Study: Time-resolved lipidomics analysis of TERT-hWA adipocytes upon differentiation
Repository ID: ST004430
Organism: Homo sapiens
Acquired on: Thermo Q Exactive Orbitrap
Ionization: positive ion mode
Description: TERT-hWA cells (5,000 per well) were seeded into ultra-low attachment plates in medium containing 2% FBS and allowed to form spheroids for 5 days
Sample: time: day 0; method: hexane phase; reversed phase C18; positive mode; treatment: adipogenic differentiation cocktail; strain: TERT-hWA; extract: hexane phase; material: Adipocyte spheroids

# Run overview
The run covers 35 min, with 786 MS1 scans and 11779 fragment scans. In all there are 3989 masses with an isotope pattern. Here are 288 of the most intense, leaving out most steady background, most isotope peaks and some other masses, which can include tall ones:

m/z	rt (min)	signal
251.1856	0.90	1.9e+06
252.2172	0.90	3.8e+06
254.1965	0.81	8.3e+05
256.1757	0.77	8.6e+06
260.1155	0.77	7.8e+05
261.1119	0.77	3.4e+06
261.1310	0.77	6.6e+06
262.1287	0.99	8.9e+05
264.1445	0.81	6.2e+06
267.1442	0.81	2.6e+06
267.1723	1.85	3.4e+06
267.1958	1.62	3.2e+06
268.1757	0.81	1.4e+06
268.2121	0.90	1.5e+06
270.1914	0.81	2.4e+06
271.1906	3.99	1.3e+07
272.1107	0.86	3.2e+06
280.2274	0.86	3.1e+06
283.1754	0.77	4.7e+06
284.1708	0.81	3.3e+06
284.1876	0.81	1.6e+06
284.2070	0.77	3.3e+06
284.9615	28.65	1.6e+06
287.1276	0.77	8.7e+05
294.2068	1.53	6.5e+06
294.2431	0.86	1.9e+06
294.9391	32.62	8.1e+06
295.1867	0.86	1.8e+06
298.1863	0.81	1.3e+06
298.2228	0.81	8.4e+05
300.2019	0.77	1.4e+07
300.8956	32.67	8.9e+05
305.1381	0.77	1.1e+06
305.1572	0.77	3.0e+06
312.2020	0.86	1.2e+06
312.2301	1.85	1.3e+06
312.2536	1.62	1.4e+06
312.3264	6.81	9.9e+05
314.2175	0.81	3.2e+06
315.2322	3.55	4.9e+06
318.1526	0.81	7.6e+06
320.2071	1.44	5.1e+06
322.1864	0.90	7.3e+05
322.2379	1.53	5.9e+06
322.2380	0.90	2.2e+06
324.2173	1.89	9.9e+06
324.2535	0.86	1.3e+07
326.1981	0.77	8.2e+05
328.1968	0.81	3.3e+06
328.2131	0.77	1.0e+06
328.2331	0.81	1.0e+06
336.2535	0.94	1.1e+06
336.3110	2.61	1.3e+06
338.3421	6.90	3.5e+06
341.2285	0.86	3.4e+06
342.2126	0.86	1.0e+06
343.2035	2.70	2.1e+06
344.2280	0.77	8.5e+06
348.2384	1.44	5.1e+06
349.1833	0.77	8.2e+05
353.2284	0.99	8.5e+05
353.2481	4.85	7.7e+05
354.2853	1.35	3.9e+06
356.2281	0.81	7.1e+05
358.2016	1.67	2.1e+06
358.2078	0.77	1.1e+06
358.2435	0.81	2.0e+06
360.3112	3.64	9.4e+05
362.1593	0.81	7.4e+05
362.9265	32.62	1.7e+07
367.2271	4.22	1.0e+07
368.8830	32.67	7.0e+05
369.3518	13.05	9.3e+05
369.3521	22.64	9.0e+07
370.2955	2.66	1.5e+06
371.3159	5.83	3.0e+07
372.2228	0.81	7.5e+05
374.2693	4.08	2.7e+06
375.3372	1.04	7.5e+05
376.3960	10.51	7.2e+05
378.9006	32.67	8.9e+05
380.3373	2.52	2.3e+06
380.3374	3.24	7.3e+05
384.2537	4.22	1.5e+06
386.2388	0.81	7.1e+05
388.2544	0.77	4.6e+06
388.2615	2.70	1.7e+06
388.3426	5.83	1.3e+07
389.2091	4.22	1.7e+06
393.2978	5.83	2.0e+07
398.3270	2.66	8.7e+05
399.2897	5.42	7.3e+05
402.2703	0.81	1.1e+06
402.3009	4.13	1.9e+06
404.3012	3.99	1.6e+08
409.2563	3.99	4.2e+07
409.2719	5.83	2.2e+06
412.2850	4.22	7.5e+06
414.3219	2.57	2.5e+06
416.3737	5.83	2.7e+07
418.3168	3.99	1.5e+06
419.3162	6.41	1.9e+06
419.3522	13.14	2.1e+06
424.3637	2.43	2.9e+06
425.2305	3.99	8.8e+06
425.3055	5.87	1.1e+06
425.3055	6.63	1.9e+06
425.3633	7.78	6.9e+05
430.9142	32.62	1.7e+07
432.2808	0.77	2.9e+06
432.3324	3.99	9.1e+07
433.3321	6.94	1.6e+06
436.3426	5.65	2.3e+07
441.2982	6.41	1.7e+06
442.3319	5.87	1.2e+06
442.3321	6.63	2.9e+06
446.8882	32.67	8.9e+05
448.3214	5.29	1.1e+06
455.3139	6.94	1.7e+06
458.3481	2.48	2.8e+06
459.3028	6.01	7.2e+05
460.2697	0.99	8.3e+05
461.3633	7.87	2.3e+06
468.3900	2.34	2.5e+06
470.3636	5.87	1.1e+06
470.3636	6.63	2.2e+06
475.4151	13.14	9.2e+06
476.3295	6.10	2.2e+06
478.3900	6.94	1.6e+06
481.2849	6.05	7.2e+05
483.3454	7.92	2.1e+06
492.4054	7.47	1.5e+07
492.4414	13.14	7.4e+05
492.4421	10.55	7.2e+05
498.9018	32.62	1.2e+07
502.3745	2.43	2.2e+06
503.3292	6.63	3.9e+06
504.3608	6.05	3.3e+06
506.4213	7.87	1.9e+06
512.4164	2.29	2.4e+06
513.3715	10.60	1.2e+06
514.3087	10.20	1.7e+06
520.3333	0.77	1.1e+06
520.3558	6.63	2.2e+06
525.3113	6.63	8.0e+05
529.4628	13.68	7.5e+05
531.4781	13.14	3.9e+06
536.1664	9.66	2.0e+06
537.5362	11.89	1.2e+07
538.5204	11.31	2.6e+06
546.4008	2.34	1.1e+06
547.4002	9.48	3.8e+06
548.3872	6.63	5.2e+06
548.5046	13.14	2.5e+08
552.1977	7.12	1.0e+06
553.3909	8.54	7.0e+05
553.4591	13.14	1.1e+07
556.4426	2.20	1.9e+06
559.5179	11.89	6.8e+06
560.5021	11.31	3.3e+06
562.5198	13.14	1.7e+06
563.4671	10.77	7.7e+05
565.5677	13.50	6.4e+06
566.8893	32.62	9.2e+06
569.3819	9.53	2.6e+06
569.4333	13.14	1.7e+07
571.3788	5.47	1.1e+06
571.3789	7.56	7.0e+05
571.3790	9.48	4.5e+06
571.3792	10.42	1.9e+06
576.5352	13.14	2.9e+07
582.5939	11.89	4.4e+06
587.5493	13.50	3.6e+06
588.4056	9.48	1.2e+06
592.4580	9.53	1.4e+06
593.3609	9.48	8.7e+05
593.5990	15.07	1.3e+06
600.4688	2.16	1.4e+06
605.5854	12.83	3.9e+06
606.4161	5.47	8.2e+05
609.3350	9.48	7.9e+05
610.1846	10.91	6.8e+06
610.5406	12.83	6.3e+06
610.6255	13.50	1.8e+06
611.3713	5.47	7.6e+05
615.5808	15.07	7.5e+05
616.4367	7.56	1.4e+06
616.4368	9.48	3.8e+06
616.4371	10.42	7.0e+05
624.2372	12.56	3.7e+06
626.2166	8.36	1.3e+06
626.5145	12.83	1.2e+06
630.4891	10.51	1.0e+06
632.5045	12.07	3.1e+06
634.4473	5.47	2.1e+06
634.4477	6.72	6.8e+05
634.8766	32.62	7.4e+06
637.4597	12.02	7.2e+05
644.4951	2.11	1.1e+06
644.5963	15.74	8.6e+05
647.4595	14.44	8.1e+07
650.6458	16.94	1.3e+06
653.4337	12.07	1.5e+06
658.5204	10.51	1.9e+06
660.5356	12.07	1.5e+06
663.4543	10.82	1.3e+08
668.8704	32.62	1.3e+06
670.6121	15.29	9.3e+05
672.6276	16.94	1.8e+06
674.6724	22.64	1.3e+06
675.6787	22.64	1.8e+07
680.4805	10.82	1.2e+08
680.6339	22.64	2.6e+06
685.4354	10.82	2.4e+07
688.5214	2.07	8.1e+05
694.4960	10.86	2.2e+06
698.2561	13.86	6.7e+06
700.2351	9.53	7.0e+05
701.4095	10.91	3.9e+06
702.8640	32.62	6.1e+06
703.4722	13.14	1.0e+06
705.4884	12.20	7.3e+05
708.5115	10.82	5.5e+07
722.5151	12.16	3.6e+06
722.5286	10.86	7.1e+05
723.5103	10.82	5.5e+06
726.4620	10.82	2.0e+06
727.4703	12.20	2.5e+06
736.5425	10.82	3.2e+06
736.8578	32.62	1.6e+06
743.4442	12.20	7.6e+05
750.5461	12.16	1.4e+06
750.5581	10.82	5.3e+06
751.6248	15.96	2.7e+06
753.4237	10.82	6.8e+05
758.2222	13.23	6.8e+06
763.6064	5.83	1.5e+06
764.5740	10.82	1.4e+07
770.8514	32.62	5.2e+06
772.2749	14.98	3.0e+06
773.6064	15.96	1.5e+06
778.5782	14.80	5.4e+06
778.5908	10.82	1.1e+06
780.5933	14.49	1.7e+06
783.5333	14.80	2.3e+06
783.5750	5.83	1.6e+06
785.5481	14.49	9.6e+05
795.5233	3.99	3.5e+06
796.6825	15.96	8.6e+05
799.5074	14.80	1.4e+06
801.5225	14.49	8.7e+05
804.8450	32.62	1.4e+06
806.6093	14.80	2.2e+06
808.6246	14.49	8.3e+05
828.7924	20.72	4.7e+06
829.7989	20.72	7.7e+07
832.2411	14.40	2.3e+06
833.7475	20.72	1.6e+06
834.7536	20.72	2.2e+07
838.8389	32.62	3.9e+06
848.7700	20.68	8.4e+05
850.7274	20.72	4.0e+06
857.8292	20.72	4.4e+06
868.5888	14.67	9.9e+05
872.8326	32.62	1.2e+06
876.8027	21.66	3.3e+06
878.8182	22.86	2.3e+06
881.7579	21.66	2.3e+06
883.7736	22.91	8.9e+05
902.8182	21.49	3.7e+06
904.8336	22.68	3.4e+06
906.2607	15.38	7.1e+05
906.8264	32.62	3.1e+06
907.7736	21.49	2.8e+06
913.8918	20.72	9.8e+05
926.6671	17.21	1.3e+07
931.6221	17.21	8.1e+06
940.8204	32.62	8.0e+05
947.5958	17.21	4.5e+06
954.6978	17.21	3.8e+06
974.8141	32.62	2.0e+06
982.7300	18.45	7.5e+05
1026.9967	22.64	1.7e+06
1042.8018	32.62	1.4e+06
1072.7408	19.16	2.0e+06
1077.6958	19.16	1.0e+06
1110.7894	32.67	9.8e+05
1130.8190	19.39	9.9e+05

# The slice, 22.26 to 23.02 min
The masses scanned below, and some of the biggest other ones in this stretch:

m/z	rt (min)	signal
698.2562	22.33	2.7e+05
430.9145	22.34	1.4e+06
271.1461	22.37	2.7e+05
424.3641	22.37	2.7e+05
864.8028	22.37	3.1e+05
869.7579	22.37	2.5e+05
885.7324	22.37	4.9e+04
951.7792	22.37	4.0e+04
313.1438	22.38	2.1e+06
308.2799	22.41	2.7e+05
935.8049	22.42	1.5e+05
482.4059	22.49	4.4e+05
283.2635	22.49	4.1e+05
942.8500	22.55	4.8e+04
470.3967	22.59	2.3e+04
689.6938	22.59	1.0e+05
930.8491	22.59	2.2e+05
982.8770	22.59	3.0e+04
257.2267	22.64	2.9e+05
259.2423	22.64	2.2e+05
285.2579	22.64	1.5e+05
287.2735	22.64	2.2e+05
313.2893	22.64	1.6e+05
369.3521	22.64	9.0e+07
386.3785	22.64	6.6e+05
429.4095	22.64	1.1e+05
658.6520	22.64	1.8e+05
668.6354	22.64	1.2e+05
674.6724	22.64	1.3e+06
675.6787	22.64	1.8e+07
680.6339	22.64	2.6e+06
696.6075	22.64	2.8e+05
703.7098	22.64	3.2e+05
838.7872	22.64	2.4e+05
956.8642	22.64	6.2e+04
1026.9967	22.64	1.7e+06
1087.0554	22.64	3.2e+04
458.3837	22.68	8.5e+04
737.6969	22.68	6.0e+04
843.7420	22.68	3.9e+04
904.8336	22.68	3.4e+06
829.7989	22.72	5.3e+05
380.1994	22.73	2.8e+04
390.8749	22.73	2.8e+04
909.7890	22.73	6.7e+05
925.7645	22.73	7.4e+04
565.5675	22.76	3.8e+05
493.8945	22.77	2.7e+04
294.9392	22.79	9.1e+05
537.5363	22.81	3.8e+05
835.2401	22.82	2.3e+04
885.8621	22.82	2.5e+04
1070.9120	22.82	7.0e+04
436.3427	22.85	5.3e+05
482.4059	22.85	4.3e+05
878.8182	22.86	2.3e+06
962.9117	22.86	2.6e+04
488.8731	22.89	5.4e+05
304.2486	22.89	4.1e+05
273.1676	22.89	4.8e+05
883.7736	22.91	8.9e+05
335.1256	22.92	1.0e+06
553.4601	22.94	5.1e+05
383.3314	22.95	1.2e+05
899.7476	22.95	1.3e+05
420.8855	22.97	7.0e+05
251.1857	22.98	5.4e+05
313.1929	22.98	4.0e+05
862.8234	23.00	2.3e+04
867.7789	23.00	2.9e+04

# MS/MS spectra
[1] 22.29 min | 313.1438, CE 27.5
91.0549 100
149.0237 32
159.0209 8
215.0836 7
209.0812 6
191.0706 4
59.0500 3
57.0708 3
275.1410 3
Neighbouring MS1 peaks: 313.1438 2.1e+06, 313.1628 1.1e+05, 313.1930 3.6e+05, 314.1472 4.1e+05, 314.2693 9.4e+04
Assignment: [M+H]+ of C19H20O4; probably Benzyl butyl phthalate, CCCCOC(=O)c1ccccc1C(=O)OCc1ccccc1 or a near isomer. Estimated probability 0.83. Class: Benzene and substituted derivatives.

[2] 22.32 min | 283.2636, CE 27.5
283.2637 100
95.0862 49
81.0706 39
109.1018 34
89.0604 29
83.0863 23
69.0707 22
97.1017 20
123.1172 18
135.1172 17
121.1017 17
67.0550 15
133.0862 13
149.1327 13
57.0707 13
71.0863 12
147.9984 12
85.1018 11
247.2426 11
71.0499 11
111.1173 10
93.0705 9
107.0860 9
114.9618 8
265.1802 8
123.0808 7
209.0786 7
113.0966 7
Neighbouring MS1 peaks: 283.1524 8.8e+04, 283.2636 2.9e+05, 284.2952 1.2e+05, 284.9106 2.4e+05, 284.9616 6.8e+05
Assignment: Ion C18H35O2+, likely [M+H]+ of C18H34O2; structure open. Estimated probability 0.80. The spectrum may be mixed.

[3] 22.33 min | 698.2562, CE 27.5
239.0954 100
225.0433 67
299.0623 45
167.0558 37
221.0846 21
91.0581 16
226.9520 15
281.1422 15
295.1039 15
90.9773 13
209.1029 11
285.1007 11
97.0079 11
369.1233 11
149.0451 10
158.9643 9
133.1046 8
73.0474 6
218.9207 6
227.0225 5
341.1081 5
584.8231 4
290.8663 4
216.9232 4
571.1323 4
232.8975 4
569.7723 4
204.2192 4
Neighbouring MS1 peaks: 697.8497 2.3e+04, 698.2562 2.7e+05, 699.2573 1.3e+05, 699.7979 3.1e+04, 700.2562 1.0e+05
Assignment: Likely siloxane background ion. Estimated probability 0.95.

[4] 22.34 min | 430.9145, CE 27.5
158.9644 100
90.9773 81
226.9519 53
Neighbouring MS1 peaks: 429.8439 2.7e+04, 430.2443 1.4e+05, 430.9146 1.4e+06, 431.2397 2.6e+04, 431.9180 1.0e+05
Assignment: Likely salt cluster ion. Estimated probability 0.84.

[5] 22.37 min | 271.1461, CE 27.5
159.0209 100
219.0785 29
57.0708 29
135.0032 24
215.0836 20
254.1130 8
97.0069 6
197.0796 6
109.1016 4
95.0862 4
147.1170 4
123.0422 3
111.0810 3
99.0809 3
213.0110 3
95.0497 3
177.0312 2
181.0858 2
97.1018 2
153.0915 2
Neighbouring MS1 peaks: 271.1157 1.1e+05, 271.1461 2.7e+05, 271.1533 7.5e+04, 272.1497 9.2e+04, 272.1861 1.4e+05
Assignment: Ion C14H24O3P+, likely [M+H]+ of C14H23O3P; structure open. A better scan would help confirm this. Estimated probability 0.81. The spectrum may be mixed.
Ranked candidates for C14H23O3P [M+H]+:
(2,4-ditert-butylphenyl) dihydrogen phosphite, CC(C)(C)c1ccc(OP(O)O)c(C(C)(C)C)c1 0.29
not listed 0.71

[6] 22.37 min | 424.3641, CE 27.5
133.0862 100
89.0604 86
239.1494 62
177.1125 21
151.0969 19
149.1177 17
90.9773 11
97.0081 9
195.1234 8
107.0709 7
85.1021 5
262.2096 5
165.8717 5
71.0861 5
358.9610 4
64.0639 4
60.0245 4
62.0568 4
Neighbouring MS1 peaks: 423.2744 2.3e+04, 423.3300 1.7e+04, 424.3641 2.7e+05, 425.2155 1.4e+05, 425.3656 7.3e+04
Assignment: [M+NH4]+ of C22H46O6; probably Laureth-5, CCCCCCCCCCCCOCCOCCOCCOCCOCCO or a near isomer. Estimated probability 0.76. Class: Organooxygen compounds.
Ranked candidates for C22H46O6 [M+NH4]+:
Laureth-5, CCCCCCCCCCCCOCCOCCOCCOCCOCCO 0.48
CCCCCCCCCCC(C)OCCOCCOCCOCCOCCO 0.17
CCCCCCCCCC(CC)OCCOCCOCCOCCOCCO 0.09
CCCCCCCC(CCCC)OCCOCCOCCOCCOCCO 0.04
not listed 0.22

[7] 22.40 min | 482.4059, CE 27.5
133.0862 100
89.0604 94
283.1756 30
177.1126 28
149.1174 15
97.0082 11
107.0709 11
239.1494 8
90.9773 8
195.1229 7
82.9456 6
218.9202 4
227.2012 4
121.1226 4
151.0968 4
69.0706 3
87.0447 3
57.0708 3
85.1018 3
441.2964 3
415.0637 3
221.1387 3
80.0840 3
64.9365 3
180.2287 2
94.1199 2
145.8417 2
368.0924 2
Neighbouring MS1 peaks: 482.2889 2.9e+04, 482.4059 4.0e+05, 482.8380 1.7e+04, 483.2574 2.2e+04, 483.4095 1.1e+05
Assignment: Ion C25H56NO7+, likely [M+NH4]+ of C25H52O7; structure open. Estimated probability 0.89. Class: Organooxygen compounds.
Ranked candidates for C25H52O7 [M+NH4]+:
CCCCCCCCCCCCCOCCOCCOCCOCCOCCOCCO 0.27
CCCCCCCCCCCC(C)OCCOCCOCCOCCOCCOCCO (in silico) 0.08
not listed 0.65

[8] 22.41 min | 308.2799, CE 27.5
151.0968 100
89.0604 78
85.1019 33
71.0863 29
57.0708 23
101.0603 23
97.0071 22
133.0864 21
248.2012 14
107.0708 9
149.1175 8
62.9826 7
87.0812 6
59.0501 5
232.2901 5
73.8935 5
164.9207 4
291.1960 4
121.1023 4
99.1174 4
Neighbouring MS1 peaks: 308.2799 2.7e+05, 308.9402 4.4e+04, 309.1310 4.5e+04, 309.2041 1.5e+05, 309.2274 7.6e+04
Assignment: Tentatively 2-[2-(2-decoxyethoxy)ethoxy]ethanol, CCCCCCCCCCOCCOCCOCCO or a related isomer (C16H34O4, [M+NH4]+). Estimated probability 0.51. Class: Organooxygen compounds.
Ranked candidates for C16H34O4 [M+NH4]+:
2-[2-(2-decoxyethoxy)ethoxy]ethanol, CCCCCCCCCCOCCOCCOCCO 0.39
2-[2-(2-decan-2-yloxyethoxy)ethoxy]ethanol, CCCCCCCCC(C)OCCOCCOCCO 0.18
not listed 0.43

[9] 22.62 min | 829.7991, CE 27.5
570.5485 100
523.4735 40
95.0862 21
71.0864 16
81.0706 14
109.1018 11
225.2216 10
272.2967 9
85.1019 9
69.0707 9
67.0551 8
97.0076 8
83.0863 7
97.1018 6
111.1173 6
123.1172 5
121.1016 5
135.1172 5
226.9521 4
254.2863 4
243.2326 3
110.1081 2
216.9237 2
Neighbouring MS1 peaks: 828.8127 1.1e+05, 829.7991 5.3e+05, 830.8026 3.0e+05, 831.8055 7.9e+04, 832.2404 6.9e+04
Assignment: Fragments with one fitting formula: 123.1172 C9H15+, 111.1173 C8H15+, 109.1018 C8H13+, 97.1018 C7H13+, 95.0862 C7H11+. No formula scored well. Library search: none.

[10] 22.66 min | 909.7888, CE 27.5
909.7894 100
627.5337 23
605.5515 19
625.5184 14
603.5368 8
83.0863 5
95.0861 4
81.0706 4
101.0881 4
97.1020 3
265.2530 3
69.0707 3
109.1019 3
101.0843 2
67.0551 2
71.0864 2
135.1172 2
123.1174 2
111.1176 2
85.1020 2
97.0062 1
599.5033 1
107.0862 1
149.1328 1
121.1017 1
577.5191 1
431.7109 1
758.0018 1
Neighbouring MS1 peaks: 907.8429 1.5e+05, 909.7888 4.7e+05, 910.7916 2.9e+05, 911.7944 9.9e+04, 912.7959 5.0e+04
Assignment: Ion C57H106NaO6+, likely [M+Na]+ of C57H106O6; structure open. Estimated probability 0.89. Class: Glycerolipids.

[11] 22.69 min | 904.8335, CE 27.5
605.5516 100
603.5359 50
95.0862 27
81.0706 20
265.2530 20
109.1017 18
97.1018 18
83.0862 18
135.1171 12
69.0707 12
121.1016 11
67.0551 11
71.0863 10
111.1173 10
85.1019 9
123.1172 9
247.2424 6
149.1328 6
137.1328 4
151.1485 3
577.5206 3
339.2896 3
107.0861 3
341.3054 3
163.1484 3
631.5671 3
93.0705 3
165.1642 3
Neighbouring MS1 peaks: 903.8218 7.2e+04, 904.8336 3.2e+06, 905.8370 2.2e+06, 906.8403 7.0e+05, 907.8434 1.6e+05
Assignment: Appears at about the same time as scan 10, and together they fit one molecule, C57H106O6, as [M+Na]+ there and [M+NH4]+ here. Lipid: TG 54:2 (C57H106O6, [M+NH4]+). Sum composition; the individual chains are not resolved.

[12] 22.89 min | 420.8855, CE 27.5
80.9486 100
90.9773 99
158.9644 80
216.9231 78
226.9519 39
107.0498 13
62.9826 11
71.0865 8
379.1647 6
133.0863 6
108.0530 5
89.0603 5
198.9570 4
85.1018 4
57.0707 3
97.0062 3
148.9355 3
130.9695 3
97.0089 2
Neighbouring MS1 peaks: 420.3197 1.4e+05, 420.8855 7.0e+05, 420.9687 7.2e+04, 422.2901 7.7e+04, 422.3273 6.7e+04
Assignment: Likely inorganic or metal-containing ion. Estimated probability 0.80.

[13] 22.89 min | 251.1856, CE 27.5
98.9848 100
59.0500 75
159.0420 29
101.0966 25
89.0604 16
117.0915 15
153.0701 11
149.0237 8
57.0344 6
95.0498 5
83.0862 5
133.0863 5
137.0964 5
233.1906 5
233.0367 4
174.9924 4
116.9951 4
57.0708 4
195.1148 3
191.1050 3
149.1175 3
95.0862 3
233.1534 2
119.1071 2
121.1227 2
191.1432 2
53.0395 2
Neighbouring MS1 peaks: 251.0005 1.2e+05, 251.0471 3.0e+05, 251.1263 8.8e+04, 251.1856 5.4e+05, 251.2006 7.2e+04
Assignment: Ion C12H27O5+, likely [M+H]+ of C12H26O5; structure open. The spectrum may be mixed.

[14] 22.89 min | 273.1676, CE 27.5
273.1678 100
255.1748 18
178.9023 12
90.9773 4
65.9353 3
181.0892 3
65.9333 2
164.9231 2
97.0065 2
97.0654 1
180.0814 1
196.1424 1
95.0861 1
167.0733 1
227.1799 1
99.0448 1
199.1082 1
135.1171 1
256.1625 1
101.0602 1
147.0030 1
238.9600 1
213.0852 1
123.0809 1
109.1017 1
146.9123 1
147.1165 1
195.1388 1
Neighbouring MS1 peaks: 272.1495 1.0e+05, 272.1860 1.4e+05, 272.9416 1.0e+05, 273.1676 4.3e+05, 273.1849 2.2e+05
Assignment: Ion formula C12H26NaO5+; adduct and structure open. This ion alone may not settle the call. The spectrum may be mixed.

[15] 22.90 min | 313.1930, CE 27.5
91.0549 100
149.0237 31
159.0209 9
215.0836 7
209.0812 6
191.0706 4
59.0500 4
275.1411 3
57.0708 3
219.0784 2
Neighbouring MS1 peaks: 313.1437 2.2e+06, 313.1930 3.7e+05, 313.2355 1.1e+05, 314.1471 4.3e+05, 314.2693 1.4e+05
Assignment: Fragments with one fitting formula: 91.0549 C7H7+. Candidate ion formulas, none certain: C17H30O3P+ 0.21. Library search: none. The spectrum may be mixed.

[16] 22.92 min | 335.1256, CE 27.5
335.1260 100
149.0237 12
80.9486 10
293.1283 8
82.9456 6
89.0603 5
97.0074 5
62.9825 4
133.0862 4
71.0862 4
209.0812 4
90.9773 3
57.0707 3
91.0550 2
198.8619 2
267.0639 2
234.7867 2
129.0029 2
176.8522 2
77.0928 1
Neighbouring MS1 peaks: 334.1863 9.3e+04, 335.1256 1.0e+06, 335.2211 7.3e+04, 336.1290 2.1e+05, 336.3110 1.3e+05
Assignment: Losses from the precursor: C5H8 to 267.0639. Ion formula C19H20NaO4+; adduct and structure open. This ion alone may not settle the call.

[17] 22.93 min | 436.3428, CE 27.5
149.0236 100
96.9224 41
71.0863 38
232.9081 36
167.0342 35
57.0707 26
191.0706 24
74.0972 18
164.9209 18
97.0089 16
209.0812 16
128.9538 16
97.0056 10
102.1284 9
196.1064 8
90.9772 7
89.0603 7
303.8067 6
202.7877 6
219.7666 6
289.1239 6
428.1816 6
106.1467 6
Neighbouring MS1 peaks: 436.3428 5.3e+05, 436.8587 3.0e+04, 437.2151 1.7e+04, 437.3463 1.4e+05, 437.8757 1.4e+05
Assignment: Tentatively Diisononyl phthalate, CC(C)CCCCCCOC(=O)c1ccccc1C(=O)OCCCCCCC(C)C or a related isomer (C26H42O4, [M+NH4]+). Estimated probability 0.65. Class: Benzene and substituted derivatives.
Ranked candidates for C26H42O4 [M+NH4]+:
Diisononyl phthalate, CC(C)CCCCCCOC(=O)c1ccccc1C(=O)OCCCCCCC(C)C 0.26
3-O-pentadecyl 1-O-propyl benzene-1,3-dicarboxylate, CCCCCCCCCCCCCCCOC(=O)c1cccc(C(=O)OCCC)c1 0.03
Dinonyl phthalate, CCCCCCCCCOC(=O)c1ccccc1C(=O)OCCCCCCCCC 0.03
Octyl decyl phthalate, CCCCCCCCCCOC(=O)c1ccccc1C(=O)OCCCCCCCC 0.03
not listed 0.65

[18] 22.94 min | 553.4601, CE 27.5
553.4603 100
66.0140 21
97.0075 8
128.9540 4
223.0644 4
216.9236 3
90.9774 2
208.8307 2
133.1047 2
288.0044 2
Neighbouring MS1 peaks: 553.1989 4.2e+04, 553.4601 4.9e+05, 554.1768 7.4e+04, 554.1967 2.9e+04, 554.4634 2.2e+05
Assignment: Ion formula C35H62NaO3+; adduct and structure open. This ion alone may not settle the call.

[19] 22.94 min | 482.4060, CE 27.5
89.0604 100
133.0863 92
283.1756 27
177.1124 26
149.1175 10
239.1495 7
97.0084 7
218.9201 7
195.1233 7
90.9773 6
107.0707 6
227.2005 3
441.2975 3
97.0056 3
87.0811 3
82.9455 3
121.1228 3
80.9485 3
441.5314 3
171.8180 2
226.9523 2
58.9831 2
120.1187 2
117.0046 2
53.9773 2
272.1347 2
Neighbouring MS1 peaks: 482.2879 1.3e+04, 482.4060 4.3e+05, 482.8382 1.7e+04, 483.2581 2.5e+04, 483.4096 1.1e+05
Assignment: Ion C25H56NO7+, likely [M+NH4]+ of C25H52O7; structure open. Estimated probability 0.90.
Ranked candidates for C25H52O7 [M+NH4]+:
CCCCCCCCCCCCCOCCOCCOCCOCCOCCOCCO 0.27
CCCCCCCCCCCC(C)OCCOCCOCCOCCOCCOCCO (in silico) 0.08
not listed 0.65

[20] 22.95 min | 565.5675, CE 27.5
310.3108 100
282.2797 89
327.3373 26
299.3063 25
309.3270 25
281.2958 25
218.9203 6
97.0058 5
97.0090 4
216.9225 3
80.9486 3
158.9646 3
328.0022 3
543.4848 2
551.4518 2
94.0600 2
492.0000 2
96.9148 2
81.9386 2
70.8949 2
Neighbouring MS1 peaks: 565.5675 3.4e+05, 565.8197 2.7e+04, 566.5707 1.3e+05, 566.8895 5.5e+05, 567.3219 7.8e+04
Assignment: [M+H]+ of C36H72N2O2; probably N-[2-(hexadecanoylamino)ethyl]octadecanamide, CCCCCCCCCCCCCCCCCC(=O)NCCNC(=O)CCCCCCCCCCCCCCC or a near isomer. Estimated probability 0.72.

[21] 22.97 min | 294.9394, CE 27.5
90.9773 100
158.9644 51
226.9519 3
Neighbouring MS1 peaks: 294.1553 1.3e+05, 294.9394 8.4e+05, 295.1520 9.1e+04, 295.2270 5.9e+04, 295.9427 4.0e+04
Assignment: Likely salt cluster ion. Estimated probability 0.80.

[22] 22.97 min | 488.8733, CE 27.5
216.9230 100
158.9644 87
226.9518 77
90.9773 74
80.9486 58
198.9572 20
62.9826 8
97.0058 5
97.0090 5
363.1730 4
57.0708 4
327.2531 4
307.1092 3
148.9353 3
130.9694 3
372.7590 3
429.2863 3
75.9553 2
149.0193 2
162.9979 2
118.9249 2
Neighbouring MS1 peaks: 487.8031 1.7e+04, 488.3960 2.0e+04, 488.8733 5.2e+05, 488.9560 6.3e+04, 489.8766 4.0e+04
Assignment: Likely inorganic or metal-containing ion. Estimated probability 0.80.

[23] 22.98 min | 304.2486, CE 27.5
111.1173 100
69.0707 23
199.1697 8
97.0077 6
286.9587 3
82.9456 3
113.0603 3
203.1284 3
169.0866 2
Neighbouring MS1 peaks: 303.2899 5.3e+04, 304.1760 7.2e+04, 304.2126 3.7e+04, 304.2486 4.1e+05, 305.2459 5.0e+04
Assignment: [M+NH4]+ of C16H30O4, probably 2,2,4-Trimethyl-1,3-pentadienol diisobutyrate, CC(C)C(=O)OCC(C)(C)C(OC(=O)C(C)C)C(C)C. Estimated probability 0.88. Class: Carboxylic acids and derivatives.
Ranked candidates for C16H30O4 [M+NH4]+:
2,2,4-Trimethyl-1,3-pentadienol diisobutyrate, CC(C)C(=O)OCC(C)(C)C(OC(=O)C(C)C)C(C)C 0.88
(3-butanoyloxy-2,2,4-trimethylpentyl) butanoate, CCCC(=O)OCC(C)(C)C(OC(=O)CCC)C(C)C 0.04
not listed 0.08

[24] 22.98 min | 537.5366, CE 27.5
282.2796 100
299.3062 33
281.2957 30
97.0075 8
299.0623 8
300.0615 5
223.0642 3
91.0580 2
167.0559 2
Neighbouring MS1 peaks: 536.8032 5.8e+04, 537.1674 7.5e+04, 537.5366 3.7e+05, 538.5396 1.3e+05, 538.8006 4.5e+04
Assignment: [M+H]+ of C34H68N2O2; probably N-[2-(hexadecanoylamino)ethyl]hexadecanamide, CCCCCCCCCCCCCCCC(=O)NCCNC(=O)CCCCCCCCCCCCCCC or a near isomer. Estimated probability 0.72. Class: Fatty Acyls.

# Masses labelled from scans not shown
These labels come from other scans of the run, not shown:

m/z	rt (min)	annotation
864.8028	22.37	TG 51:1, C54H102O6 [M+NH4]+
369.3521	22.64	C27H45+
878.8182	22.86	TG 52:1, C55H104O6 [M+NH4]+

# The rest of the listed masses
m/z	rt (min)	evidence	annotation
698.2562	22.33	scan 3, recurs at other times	probably a siloxane background ion (perhaps background, or a peak's tail)
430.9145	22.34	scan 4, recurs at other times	probably a salt cluster ion (perhaps background, or a peak's tail)
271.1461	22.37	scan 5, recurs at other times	probably C14H23O3P [M+H]+ (the spectrum may be mixed) (perhaps background, or a peak's tail)
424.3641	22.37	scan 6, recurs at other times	likely Laureth-5 or an isomer, C22H46O6 [M+NH4]+, usually a lab contaminant (perhaps background, or a peak's tail)
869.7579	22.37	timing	probably [M+Na]+ of the molecule that gives 864.8028 (TG 51:1)
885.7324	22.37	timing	probably [M+K]+ of the molecule that gives 864.8028 (TG 51:1)
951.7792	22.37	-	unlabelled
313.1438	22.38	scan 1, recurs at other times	likely Benzyl butyl phthalate or an isomer, C19H20O4 [M+H]+, usually a lab contaminant (perhaps background, or a peak's tail)
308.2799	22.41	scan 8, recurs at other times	tentatively 2-[2-(2-decoxyethoxy)ethoxy]ethanol or an isomer, C16H34O4 [M+NH4]+, usually a lab contaminant (perhaps background, or a peak's tail)
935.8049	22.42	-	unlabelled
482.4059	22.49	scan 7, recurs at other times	probably C25H52O7 [M+NH4]+ (perhaps background, or a peak's tail)
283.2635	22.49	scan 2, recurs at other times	probably C18H34O2 [M+H]+ (the spectrum may be mixed) (perhaps background, or a peak's tail)
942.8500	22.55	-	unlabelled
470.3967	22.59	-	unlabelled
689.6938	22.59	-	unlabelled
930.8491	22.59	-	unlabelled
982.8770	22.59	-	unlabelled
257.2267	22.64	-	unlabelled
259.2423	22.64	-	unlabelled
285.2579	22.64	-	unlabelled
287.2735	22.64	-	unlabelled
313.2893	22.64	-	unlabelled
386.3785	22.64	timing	probably [M+NH4]+ of the molecule that gives 369.3521 (C27H44)
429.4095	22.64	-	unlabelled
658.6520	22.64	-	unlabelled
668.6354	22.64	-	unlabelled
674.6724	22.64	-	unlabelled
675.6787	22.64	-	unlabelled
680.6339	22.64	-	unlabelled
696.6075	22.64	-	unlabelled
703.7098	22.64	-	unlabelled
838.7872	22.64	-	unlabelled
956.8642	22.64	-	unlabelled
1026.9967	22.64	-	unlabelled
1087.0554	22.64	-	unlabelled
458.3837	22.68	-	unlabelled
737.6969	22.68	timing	probably [2M+H]+ of the molecule that gives 369.3521 (C27H44)
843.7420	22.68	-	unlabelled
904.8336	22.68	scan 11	TG 54:2, C57H106O6 [M+NH4]+
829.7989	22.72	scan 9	unlabelled
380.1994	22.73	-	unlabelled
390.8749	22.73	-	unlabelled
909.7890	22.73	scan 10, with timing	probably [M+Na]+ of the molecule that gives 904.8336 (TG 54:2)
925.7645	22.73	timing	probably [M+K]+ of the molecule that gives 904.8336 (TG 54:2)
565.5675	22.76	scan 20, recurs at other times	likely N-[2-(hexadecanoylamino)ethyl]octadecanamide or an isomer, C36H72N2O2 [M+H]+, usually a lab contaminant (perhaps background, or a peak's tail)
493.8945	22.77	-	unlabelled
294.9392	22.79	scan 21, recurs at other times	probably a salt cluster ion (perhaps background, or a peak's tail)
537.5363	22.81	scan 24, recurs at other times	likely N-[2-(hexadecanoylamino)ethyl]hexadecanamide or an isomer, C34H68N2O2 [M+H]+, usually a lab contaminant (perhaps background, or a peak's tail)
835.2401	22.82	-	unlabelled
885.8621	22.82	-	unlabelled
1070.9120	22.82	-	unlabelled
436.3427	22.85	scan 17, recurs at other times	tentatively Diisononyl phthalate or an isomer, C26H42O4 [M+NH4]+, usually a lab contaminant (perhaps background, or a peak's tail)
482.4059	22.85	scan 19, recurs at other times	probably C25H52O7 [M+NH4]+ (perhaps background, or a peak's tail)
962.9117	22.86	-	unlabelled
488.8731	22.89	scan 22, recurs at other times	probably an inorganic or metal-containing ion (perhaps background, or a peak's tail)
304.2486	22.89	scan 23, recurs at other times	likely 2,2,4-Trimethyl-1,3-pentadienol diisobutyrate, C16H30O4 [M+NH4]+, usually a lab contaminant (perhaps background, or a peak's tail)
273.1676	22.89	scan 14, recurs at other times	probably C12H26NaO5+ (the spectrum may be mixed) (perhaps background, or a peak's tail)
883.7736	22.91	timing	probably [M+Na]+ of the molecule that gives 878.8182 (TG 52:1)
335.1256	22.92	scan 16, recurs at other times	probably C19H20NaO4+ (perhaps background, or a peak's tail)
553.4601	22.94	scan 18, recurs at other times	probably C35H62NaO3+ (perhaps background, or a peak's tail)
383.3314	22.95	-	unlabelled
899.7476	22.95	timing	probably [M+K]+ of the molecule that gives 878.8182 (TG 52:1)
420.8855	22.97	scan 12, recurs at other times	probably an inorganic or metal-containing ion (perhaps background, or a peak's tail)
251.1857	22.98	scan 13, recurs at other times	probably C12H26O5 [M+H]+ (the spectrum may be mixed) (perhaps background, or a peak's tail)
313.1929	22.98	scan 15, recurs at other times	unlabelled (perhaps background, or a peak's tail)
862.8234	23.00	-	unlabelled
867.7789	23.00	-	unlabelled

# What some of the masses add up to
- At 22.37 min, 3 masses probably come from one molecule, TG 51:1 (C54H102O6): 864.8028 [M+NH4]+, 869.7579 [M+Na]+ and 885.7324 [M+K]+.
- At 22.64 min, 3 masses probably come from one molecule, C27H44: 369.3521 [M+H]+, 386.3785 [M+NH4]+ and 737.6969 [2M+H]+.
- At 22.68 min, 3 masses probably come from one molecule, TG 54:2 (C57H106O6): 904.8336 [M+NH4]+, 909.7890 [M+Na]+ and 925.7645 [M+K]+.
- At 22.86 min, 3 masses probably come from one molecule, TG 52:1 (C55H104O6): 878.8182 [M+NH4]+, 883.7736 [M+Na]+ and 899.7476 [M+K]+.